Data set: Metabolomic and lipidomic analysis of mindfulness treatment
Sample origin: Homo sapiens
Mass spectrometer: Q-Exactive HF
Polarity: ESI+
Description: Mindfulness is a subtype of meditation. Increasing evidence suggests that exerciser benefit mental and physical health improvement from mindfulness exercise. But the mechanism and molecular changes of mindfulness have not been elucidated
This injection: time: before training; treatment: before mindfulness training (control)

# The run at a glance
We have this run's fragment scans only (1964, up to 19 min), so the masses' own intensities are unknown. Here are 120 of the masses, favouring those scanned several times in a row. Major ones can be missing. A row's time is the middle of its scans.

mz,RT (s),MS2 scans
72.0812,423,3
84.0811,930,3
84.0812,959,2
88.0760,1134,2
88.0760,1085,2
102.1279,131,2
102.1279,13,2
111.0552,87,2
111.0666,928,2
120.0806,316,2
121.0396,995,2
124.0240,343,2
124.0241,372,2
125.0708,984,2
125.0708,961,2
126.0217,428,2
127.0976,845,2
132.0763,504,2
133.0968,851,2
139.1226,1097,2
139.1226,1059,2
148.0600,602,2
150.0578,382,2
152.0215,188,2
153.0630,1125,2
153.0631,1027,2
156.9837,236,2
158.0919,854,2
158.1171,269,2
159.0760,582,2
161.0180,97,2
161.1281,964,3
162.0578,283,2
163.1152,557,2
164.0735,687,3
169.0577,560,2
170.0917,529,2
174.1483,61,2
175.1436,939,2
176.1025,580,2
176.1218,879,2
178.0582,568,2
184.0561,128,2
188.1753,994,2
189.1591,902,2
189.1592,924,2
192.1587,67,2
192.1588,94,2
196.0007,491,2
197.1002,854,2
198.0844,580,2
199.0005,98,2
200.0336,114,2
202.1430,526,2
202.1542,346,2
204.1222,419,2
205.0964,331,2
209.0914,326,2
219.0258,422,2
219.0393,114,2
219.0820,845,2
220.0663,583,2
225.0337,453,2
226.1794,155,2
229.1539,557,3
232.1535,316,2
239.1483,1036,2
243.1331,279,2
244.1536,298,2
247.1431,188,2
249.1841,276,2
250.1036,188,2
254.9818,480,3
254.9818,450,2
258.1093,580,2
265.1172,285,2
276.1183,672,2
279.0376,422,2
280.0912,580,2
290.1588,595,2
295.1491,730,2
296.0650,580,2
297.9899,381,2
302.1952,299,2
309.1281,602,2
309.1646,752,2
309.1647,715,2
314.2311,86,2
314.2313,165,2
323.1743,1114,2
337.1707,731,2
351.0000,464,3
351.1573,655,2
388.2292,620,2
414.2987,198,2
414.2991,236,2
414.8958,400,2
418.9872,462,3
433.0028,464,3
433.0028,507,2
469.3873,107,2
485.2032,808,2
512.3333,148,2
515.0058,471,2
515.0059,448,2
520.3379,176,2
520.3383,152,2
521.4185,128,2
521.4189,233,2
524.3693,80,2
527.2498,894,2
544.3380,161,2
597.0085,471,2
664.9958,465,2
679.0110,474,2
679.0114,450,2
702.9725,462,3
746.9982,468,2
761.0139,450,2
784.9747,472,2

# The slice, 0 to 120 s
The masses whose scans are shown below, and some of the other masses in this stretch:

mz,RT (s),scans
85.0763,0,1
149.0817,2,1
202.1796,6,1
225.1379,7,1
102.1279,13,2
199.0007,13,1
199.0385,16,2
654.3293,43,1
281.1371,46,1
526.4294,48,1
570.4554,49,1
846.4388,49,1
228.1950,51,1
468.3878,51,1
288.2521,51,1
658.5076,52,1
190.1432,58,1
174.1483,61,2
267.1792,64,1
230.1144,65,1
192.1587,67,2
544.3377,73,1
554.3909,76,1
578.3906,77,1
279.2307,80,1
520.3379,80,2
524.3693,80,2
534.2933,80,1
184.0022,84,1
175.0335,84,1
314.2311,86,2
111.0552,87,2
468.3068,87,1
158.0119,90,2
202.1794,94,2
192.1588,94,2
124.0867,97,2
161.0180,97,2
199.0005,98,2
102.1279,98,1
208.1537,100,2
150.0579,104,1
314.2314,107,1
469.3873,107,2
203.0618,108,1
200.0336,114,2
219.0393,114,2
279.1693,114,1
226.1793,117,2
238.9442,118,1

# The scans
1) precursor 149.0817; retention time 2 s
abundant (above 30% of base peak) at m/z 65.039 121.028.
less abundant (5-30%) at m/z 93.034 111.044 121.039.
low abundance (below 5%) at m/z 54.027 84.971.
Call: Tentative composition C7H9N4+. This spectrum alone may not be enough to confirm it.

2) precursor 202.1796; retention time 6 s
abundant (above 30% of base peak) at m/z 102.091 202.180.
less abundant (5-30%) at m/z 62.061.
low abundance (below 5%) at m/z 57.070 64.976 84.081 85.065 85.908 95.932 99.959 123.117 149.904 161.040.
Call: [M+H]+ of C11H23NO2; a weak lead is 4-Hydroxy-1-(2-hydroxyethyl)-2,2,6,6-tetramethylpiperidine, CC1(C)CC(O)CC(C)(C)N1CCO or something close to it.
Candidates for C11H23NO2 [M+H]+, with the chance of each: 4-Hydroxy-1-(2-hydroxyethyl)-2,2,6,6-tetramethylpiperidine, CC1(C)CC(O)CC(C)(C)N1CCO, p=0.39; 1-(2-hydroxyethyl)-2,2,5,6-tetramethylpiperidin-4-ol, CC1C(O)CC(C)(C)N(CCO)C1C, p=0.04; 1-(2-hydroxyethyl)-2,2,5,5-tetramethylpiperidin-4-ol, CC1(C)CN(CCO)C(C)(C)CC1O, p=0.04; none of these, p=0.53
Peak formulas, by exact mass: 62.061: C2H8NO+; 85.065: C5H9O+; 102.091: C5H12NO+; 123.117: C9H15+; 202.180: C11H24NO2+ precursor

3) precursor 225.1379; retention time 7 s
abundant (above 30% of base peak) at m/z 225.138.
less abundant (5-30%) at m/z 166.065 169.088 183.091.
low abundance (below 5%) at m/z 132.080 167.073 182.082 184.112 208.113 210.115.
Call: C15H17N2+; most likely C15H16N2 as [M+H]+. No structure assigned.
Peak formulas, by exact mass: 132.080: C9H10N+ loss of C6H7N; 166.065: C12H8N+ loss of C3H9N; 169.088: C12H11N+•; 183.091: C12H11N2+ loss of C3H6; 184.112: C13H14N+ loss of C2H3N; 208.113: C15H14N+ loss of NH3; 225.138: C15H17N2+ precursor

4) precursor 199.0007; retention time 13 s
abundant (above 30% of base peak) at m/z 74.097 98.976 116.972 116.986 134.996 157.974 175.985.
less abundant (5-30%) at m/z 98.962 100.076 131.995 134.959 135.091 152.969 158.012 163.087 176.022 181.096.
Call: Reads as inorganic or metal-containing ion.

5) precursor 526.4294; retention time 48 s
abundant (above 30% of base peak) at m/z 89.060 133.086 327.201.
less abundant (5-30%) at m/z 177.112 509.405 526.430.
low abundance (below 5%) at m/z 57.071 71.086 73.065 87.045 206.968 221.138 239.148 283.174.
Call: C27H60NO8+; most likely C27H56O8 as [M+NH4]+. No structure assigned. Likely class: Organooxygen compounds.
Peak formulas, by exact mass: 327.201: C14H31O8+; 509.405: C27H57O8+ loss of NH3; 526.430: C27H60NO8+ precursor

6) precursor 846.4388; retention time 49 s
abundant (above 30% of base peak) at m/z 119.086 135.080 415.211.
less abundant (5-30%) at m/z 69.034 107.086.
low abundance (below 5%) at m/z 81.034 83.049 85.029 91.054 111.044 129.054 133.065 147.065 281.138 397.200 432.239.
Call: By mass alone: 135.080 C9H11O+, 119.086 C9H11+, 107.086 C8H11+, 69.034 C4H5O+.

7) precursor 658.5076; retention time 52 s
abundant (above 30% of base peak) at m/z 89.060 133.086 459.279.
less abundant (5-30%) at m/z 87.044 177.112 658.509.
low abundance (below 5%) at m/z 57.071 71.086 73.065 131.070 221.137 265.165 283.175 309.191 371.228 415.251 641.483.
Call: C33H72NO11+; most likely C33H68O11 as [M+NH4]+. No structure assigned. Likely class: Organooxygen compounds.
Candidates for C33H68O11 [M+NH4]+, with the chance of each: C13-Alcohol-10-ethoxylate, CCCCCCCCCCCCCOCCOCCOCCOCCOCCOCCOCCOCCOCCOCCO, p=0.23; CCCCCCCCCCCC(C)OCCOCCOCCOCCOCCOCCOCCOCCOCCOCCO, p=0.20; CC(C)CCCCCCCCCCOCCOCCOCCOCCOCCOCCOCCOCCOCCOCCO, p=0.05; none of these, p=0.52
Peak formulas, by exact mass: 87.044: C4H7O2+; 89.060: C4H9O2+; 133.086: C6H13O3+; 177.112: C8H17O4+; 459.279: C20H43O11+; 658.509: C33H72NO11+ precursor

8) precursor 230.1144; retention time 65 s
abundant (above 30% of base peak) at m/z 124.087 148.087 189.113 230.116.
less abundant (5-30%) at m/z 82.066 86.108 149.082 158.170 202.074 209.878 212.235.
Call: Ion formula C9H21KNO3+; adduct and structure open. This ion alone may not settle the call.

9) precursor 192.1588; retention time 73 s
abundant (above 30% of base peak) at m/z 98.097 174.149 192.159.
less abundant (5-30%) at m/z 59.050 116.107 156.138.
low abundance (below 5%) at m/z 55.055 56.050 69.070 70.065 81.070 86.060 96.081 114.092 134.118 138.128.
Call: Neutral formula C9H21NO3 ([M+H]+); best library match Triisopropanolamine, SMILES CC(O)CN(CC(C)O)CC(C)O.
Peak formulas, by exact mass: 59.050: C3H7O+; 81.070: C6H9+; 96.081: C6H10N+; 98.097: C6H12N+; 114.092: C6H12NO+; 116.107: C6H14NO+ loss of C3H8O2; 138.128: C9H16N+ loss of 3 H2O; 156.138: C9H18NO+ loss of 2 H2O; 174.149: C9H20NO2+ loss of H2O; 192.159: C9H22NO3+ precursor

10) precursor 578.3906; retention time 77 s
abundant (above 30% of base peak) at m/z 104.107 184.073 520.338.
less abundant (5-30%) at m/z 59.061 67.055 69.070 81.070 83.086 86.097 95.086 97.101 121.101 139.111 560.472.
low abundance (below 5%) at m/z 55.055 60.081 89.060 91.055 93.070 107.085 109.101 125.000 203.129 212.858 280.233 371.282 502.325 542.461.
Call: By mass alone: 121.101 C9H13+, 104.107 C5H14NO+, 97.101 C7H13+, 95.086 C7H11+, 86.097 C5H12N+, 83.086 C6H11+, 81.070 C6H9+, 69.070 C5H9+, 67.055 C5H7+, 59.061 C2H7N2+. Possible markers: 104.107 (choline).

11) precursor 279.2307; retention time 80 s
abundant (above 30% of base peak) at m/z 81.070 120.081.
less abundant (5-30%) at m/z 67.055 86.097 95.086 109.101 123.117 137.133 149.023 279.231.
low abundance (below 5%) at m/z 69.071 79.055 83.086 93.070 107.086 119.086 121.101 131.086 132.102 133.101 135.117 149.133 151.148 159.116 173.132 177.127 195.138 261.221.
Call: By mass alone: 137.133 C10H17+, 123.117 C9H15+, 109.101 C8H13+, 95.086 C7H11+, 86.097 C5H12N+, 81.070 C6H9+, 67.055 C5H7+.

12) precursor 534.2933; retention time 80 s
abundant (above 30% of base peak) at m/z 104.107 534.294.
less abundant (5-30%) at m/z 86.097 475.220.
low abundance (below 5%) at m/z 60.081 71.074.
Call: Likely the lipid LPC 16:0 (C24H50NO7P, [M+K]+).
Peak formulas, by exact mass: 86.097: C5H12N+; 104.107: C5H14NO+; 475.220: C21H41KO7P+ loss of C3H9N; 534.294: C24H50KNO7P+ precursor

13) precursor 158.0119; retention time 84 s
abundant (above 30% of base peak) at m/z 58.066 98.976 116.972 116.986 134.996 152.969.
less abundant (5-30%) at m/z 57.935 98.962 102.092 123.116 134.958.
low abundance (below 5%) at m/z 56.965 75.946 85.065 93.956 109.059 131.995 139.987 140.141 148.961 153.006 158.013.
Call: Reads as inorganic or metal-containing ion.

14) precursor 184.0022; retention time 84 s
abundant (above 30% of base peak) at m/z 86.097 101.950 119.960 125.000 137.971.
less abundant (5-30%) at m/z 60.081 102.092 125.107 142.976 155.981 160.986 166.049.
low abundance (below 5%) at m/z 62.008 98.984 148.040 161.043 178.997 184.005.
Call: Unassigned.

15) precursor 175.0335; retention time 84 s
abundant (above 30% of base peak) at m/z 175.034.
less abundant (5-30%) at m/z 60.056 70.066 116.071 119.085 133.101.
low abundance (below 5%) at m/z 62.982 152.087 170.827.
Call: Unassigned.

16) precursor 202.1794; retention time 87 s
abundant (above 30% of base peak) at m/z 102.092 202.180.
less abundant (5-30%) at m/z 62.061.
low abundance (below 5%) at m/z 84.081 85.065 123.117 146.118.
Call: [M+H]+ of C11H23NO2; a weak lead is 4-Hydroxy-1-(2-hydroxyethyl)-2,2,6,6-tetramethylpiperidine, CC1(C)CC(O)CC(C)(C)N1CCO or something close to it. Likely class: Piperidines.
Candidates for C11H23NO2 [M+H]+, with the chance of each: 4-Hydroxy-1-(2-hydroxyethyl)-2,2,6,6-tetramethylpiperidine, CC1(C)CC(O)CC(C)(C)N1CCO, p=0.39; 1-(2-hydroxyethyl)-2,2,5,6-tetramethylpiperidin-4-ol, CC1C(O)CC(C)(C)N(CCO)C1C, p=0.04; 1-(2-hydroxyethyl)-2,2,5,5-tetramethylpiperidin-4-ol, CC1(C)CN(CCO)C(C)(C)CC1O, p=0.04; none of these, p=0.53
Peak formulas, by exact mass: 62.061: C2H8NO+; 85.065: C5H9O+; 102.092: C5H12NO+; 202.180: C11H24NO2+ precursor

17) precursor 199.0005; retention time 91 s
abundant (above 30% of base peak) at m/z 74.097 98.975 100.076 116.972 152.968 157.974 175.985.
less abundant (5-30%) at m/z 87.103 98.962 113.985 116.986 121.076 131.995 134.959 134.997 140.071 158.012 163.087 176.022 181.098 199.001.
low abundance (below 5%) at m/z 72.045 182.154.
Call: Reads as inorganic or metal-containing ion.

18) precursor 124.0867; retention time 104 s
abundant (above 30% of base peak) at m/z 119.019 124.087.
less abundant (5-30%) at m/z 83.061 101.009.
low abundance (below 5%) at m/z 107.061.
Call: Tentative composition C6H10N3+. May be an in-source fragment. Much of the strong signal is not assigned to this ion.

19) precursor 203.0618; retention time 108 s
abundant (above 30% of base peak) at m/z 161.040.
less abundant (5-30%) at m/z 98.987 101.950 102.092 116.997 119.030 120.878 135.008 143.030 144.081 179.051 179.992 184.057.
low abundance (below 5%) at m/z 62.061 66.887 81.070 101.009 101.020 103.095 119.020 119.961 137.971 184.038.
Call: By mass alone: 144.081 C10H10N+.

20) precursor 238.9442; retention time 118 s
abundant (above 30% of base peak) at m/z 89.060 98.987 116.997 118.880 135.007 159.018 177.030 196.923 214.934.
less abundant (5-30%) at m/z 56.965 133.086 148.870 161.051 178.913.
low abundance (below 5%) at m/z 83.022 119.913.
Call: No confident match or formula.

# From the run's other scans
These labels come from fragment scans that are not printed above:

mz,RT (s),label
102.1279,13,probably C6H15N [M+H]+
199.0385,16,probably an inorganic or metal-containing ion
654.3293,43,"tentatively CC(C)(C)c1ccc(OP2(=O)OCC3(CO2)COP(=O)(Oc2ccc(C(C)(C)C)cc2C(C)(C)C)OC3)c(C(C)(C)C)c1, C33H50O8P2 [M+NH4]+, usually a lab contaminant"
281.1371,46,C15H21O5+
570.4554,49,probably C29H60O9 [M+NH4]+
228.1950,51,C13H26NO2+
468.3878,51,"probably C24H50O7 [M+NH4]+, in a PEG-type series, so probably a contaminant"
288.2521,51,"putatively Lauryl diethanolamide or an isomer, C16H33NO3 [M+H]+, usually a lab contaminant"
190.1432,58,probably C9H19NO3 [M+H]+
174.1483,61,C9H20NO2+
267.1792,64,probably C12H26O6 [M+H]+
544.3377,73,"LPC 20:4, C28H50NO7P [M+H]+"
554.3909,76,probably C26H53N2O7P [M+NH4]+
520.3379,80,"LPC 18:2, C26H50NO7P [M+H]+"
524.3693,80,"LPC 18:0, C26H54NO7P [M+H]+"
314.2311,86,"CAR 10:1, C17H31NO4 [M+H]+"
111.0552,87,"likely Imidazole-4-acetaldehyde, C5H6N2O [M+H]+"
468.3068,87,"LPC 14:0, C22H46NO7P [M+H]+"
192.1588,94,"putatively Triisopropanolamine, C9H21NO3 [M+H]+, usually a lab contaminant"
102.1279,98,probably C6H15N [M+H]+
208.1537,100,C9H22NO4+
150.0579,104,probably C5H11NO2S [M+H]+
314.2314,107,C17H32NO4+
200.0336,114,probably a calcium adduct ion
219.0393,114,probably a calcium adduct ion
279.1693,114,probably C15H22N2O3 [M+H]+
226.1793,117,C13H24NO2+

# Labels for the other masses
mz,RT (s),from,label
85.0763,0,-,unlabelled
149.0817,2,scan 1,tentatively C7H9N4+
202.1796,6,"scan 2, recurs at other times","tentatively 4-Hydroxy-1-(2-hydroxyethyl)-2,2,6,6-tetramethylpiperidine or an isomer, C11H23NO2 [M+H]+, usually a lab contaminant (perhaps background, or a peak's tail)"
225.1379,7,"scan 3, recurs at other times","probably C15H16N2 [M+H]+ (perhaps background, or a peak's tail)"
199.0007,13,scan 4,probably an inorganic or metal-containing ion
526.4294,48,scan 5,probably C27H56O8 [M+NH4]+
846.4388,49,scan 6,unlabelled
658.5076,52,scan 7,probably C33H68O11 [M+NH4]+
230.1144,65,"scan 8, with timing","probably [M+K]+ of the molecule that gives 192.1587 (putatively Triisopropanolamine), usually a lab contaminant"
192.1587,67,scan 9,"putatively Triisopropanolamine, C9H21NO3 [M+H]+, usually a lab contaminant"
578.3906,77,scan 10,unlabelled
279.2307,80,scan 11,unlabelled
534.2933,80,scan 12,"likely LPC 16:0, C24H50NO7P [M+K]+"
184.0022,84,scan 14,unlabelled
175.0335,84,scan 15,unlabelled
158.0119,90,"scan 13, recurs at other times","probably an inorganic or metal-containing ion (perhaps background, or a peak's tail)"
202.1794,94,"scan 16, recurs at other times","tentatively 4-Hydroxy-1-(2-hydroxyethyl)-2,2,6,6-tetramethylpiperidine or an isomer, C11H23NO2 [M+H]+, usually a lab contaminant (perhaps background, or a peak's tail)"
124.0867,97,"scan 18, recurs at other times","tentatively C6H10N3+ (the spectrum may be mixed) (perhaps background, or a peak's tail)"
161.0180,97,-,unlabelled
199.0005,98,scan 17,probably an inorganic or metal-containing ion
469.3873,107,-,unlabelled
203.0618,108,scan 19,unlabelled
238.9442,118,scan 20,unlabelled

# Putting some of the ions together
- At 67 s, 2 masses probably come from one molecule, putatively Triisopropanolamine (C9H21NO3), usually a lab contaminant: 192.1587 [M+H]+ and 230.1144 [M+K]+.